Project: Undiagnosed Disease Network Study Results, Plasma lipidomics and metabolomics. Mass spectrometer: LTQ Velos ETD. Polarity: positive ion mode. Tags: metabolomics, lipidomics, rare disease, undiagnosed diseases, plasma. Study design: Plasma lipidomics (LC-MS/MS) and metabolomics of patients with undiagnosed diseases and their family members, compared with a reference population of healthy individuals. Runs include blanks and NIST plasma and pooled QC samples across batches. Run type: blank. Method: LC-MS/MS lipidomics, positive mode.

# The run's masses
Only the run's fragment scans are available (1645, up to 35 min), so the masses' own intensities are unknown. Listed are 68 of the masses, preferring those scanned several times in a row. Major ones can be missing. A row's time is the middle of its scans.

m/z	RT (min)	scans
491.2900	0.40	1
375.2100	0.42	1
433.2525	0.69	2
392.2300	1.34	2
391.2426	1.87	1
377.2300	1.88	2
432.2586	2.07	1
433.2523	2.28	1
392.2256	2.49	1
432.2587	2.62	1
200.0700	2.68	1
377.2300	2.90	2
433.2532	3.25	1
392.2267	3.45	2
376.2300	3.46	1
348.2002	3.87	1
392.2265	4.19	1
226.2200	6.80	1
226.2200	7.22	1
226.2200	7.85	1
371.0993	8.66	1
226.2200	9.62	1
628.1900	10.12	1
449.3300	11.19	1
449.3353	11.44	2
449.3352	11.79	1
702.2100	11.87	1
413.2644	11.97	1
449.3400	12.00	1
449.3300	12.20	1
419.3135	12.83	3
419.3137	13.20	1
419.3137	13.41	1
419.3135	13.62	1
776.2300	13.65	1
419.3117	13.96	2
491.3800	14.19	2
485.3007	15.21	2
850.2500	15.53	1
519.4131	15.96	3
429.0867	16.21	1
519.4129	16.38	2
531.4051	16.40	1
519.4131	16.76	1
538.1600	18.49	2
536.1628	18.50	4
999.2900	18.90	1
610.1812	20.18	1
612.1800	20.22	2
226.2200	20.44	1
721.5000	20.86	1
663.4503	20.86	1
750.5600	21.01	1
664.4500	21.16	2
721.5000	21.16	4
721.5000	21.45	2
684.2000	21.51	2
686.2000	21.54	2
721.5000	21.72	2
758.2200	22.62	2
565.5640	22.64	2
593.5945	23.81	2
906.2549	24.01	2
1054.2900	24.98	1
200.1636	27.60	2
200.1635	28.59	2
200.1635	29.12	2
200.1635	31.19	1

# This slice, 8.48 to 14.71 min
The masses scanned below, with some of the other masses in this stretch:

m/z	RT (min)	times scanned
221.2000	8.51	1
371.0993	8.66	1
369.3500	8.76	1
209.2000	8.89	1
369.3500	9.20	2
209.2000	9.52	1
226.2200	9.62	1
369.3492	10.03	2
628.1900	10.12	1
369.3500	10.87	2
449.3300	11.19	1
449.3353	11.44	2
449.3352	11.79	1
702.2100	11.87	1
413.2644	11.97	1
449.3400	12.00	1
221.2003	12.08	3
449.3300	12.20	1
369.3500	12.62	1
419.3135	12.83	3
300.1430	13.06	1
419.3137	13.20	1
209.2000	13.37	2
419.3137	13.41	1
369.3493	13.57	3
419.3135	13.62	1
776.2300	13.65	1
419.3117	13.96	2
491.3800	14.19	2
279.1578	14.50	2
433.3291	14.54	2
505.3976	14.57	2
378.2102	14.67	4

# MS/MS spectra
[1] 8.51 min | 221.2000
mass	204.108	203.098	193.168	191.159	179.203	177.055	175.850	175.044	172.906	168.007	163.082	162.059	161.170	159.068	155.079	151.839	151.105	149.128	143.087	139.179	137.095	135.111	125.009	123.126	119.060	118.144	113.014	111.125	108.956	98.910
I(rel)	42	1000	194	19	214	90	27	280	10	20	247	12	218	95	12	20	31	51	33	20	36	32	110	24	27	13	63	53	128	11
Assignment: Precursor loses C2H4 to 193.168. Formula: undetermined. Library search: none.

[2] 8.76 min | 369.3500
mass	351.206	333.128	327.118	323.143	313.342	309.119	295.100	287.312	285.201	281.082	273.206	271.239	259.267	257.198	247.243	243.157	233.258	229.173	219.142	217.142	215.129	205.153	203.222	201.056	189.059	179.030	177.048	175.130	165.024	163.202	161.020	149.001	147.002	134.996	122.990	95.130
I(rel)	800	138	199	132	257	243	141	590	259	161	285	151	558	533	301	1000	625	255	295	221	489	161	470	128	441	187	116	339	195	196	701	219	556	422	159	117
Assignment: Ion formula C27H45+; adduct and structure open. This scan alone may not settle the call. Some main peaks are unassigned, so the spectrum may be mixed.

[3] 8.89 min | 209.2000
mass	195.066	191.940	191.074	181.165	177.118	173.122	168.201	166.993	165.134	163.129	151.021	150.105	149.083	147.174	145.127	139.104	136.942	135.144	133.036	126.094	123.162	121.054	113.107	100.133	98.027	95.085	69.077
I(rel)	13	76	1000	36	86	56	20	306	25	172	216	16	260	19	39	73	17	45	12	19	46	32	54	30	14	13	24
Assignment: Tentative composition C13H25N2+. This scan alone may not settle the call. Some main peaks are unassigned, so the spectrum may be mixed.

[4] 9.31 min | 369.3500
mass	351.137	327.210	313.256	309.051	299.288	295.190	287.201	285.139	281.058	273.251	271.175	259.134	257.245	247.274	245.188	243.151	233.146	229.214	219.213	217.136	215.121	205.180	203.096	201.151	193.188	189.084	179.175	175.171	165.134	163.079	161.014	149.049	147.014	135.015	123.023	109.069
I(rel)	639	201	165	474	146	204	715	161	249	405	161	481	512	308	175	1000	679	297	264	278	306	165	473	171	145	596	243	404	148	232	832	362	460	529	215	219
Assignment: Ion formula C27H45+; adduct and structure open. This scan alone may not settle the call. Some main peaks are unassigned, so the spectrum may be mixed.

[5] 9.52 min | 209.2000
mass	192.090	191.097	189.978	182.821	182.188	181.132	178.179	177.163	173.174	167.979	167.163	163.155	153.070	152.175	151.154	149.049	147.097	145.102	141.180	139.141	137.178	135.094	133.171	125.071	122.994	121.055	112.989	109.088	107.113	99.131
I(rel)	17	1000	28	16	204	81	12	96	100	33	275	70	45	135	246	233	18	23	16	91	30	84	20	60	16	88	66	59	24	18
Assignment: Tentative composition C13H25N2+. This scan alone may not settle the call. Some main peaks are unassigned, so the spectrum may be mixed.

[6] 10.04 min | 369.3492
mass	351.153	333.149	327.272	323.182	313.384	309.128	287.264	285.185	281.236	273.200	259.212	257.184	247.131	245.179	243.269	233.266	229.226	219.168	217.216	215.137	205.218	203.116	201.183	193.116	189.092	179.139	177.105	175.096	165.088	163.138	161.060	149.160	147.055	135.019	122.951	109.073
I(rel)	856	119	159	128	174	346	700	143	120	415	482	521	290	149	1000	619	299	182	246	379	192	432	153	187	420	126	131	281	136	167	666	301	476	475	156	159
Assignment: Ion formula C27H45+; adduct and structure open. This scan alone may not settle the call. Some main peaks are unassigned, so the spectrum may be mixed.

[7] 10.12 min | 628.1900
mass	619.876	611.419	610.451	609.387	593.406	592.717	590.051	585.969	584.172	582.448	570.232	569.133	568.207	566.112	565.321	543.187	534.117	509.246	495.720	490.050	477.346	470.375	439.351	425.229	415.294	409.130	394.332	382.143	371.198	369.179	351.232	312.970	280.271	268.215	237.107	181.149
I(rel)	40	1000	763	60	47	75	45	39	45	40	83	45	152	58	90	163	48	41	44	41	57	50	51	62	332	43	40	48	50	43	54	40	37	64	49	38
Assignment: Likely siloxane background ion. This scan alone may not settle the call.

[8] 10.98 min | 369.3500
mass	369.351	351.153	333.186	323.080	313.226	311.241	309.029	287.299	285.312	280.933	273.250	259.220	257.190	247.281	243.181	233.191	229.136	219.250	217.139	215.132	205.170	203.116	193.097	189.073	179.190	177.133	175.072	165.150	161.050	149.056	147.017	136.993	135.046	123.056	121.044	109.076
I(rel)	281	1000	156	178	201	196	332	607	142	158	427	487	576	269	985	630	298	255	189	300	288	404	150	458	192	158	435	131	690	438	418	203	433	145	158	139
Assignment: Tentative composition C27H45+. This scan alone may not settle the call. Some main peaks are unassigned, so the spectrum may be mixed.

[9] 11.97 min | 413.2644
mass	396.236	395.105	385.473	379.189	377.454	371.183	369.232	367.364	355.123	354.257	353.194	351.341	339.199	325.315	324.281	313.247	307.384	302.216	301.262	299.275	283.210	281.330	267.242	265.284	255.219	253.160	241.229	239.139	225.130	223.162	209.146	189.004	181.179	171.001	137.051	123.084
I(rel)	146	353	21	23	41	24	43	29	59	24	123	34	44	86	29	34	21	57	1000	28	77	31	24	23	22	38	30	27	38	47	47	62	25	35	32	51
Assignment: Tentative composition C24H38NaO4+. This scan alone may not settle the call.

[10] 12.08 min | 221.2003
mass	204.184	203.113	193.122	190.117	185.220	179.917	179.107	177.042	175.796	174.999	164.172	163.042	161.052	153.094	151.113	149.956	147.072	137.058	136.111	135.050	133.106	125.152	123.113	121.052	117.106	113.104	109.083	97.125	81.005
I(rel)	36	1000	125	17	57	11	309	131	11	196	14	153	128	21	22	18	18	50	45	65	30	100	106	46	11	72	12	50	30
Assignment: Tentative composition C14H25N2+. This scan alone may not settle the call. Some main peaks are unassigned, so the spectrum may be mixed.

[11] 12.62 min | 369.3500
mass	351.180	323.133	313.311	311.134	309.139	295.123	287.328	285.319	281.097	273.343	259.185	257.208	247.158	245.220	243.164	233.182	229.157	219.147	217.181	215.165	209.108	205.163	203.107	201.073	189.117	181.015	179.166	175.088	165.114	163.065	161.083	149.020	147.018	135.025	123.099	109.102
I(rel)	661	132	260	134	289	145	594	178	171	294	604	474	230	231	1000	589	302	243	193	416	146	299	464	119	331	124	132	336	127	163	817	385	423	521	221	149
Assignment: Ion formula C27H45+; adduct and structure open. This scan alone may not settle the call. Some main peaks are unassigned, so the spectrum may be mixed.

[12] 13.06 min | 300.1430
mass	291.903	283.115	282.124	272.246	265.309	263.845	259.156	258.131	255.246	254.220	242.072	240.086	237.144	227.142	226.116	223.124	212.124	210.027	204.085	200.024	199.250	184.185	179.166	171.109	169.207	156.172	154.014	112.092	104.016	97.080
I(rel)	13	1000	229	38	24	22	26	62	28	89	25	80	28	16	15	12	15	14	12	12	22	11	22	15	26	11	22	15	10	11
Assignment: Tentative formulas, best first: C18H22NOS+ 0.18. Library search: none.

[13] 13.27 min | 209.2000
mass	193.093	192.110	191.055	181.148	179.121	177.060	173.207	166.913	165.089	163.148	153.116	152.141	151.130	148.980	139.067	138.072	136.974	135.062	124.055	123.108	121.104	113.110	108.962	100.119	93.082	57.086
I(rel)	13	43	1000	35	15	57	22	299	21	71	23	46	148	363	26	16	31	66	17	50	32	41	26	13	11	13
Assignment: Tentative composition C13H25N2+. This scan alone may not settle the call. Some main peaks are unassigned, so the spectrum may be mixed.

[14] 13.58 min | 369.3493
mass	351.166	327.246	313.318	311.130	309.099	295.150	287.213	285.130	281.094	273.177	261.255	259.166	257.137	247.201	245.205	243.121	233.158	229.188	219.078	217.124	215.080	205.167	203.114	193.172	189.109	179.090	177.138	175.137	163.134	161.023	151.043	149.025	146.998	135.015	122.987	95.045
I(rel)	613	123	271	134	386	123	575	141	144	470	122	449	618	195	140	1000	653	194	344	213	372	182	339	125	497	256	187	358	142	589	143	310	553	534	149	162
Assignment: Ion formula C27H45+; adduct and structure open. This scan alone may not settle the call. Some main peaks are unassigned, so the spectrum may be mixed.

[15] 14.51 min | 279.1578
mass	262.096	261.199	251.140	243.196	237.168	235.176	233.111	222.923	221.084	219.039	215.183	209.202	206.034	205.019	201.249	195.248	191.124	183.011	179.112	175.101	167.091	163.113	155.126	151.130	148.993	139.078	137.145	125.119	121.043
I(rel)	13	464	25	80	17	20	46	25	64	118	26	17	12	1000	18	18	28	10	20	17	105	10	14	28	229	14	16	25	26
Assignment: Tentative composition C16H23O4+. This scan alone may not settle the call. Some main peaks are unassigned, so the spectrum may be mixed.

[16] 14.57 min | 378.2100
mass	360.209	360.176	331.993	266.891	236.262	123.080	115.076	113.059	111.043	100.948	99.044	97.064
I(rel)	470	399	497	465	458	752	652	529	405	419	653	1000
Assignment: Tentative composition C17H32NO8+. This spectrum alone may not be enough to confirm it.
Peak formulas, by exact mass:
360.176 = C17H28O8+•
123.080 = C8H11O+
115.076 = C6H11O2+
113.059 = C6H9O2+
99.044 = C5H7O2+
97.064 = C6H9O+
Candidates for C17H28O8 [M+NH4]+, with the chance of each:
C(OCC(COCC1CO1)(COCC1CO1)COCC1CO1)C1CO1 (0.13)
none of these (0.87)

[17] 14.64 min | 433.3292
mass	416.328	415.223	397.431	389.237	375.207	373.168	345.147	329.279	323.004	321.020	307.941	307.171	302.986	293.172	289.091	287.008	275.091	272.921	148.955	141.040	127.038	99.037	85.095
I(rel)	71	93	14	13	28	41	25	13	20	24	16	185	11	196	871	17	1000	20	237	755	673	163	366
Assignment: Tentative composition C27H45O4+. This scan alone may not settle the call. Some main peaks are unassigned, so the spectrum may be mixed.

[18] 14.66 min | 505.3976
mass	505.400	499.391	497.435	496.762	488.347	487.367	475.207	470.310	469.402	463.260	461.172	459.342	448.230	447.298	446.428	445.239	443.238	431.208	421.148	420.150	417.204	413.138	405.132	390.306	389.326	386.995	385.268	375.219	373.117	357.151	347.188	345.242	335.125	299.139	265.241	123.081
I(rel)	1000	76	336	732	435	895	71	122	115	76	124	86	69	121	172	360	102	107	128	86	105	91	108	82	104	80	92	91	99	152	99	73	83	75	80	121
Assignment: Tentative composition C30H53N2O4+. This scan alone may not settle the call. Some main peaks are unassigned, so the spectrum may be mixed.

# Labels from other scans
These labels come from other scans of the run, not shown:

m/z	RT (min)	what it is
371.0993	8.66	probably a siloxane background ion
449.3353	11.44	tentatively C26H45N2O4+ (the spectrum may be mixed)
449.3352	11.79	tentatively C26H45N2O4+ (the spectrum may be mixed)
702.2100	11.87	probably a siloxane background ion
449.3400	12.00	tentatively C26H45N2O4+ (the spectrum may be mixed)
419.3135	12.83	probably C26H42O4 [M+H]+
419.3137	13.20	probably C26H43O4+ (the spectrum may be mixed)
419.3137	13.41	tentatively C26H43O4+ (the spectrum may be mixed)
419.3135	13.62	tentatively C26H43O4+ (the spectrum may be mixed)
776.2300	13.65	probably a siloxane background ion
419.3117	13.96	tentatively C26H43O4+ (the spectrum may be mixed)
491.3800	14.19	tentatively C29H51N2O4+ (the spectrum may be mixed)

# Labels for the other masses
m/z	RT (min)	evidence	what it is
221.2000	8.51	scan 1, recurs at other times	unlabelled (perhaps background, or a peak's tail)
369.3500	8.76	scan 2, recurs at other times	probably C27H45+ (the spectrum may be mixed) (perhaps background, or a peak's tail)
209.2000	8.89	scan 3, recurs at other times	tentatively C13H25N2+ (the spectrum may be mixed) (perhaps background, or a peak's tail)
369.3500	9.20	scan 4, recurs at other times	probably C27H45+ (the spectrum may be mixed) (perhaps background, or a peak's tail)
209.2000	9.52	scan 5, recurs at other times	tentatively C13H25N2+ (the spectrum may be mixed) (perhaps background, or a peak's tail)
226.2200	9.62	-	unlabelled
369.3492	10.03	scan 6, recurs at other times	probably C27H45+ (the spectrum may be mixed) (perhaps background, or a peak's tail)
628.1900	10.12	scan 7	probably a siloxane background ion
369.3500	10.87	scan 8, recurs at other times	tentatively C27H45+ (the spectrum may be mixed) (perhaps background, or a peak's tail)
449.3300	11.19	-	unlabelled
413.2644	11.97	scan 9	tentatively C24H38NaO4+
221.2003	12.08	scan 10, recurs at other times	tentatively C14H25N2+ (the spectrum may be mixed) (perhaps background, or a peak's tail)
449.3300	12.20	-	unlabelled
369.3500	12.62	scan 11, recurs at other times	probably C27H45+ (the spectrum may be mixed) (perhaps background, or a peak's tail)
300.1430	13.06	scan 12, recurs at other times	unlabelled (perhaps background, or a peak's tail)
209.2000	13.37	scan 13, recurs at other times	tentatively C13H25N2+ (the spectrum may be mixed) (perhaps background, or a peak's tail)
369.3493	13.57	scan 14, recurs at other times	probably C27H45+ (the spectrum may be mixed) (perhaps background, or a peak's tail)
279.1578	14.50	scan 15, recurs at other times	tentatively C16H23O4+ (the spectrum may be mixed) (perhaps background, or a peak's tail)
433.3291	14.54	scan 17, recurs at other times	tentatively C27H45O4+ (the spectrum may be mixed) (perhaps background, or a peak's tail)
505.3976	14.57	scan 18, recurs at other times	tentatively C30H53N2O4+ (the spectrum may be mixed) (perhaps background, or a peak's tail)
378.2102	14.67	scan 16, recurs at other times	tentatively C17H32NO8+ (perhaps background, or a peak's tail)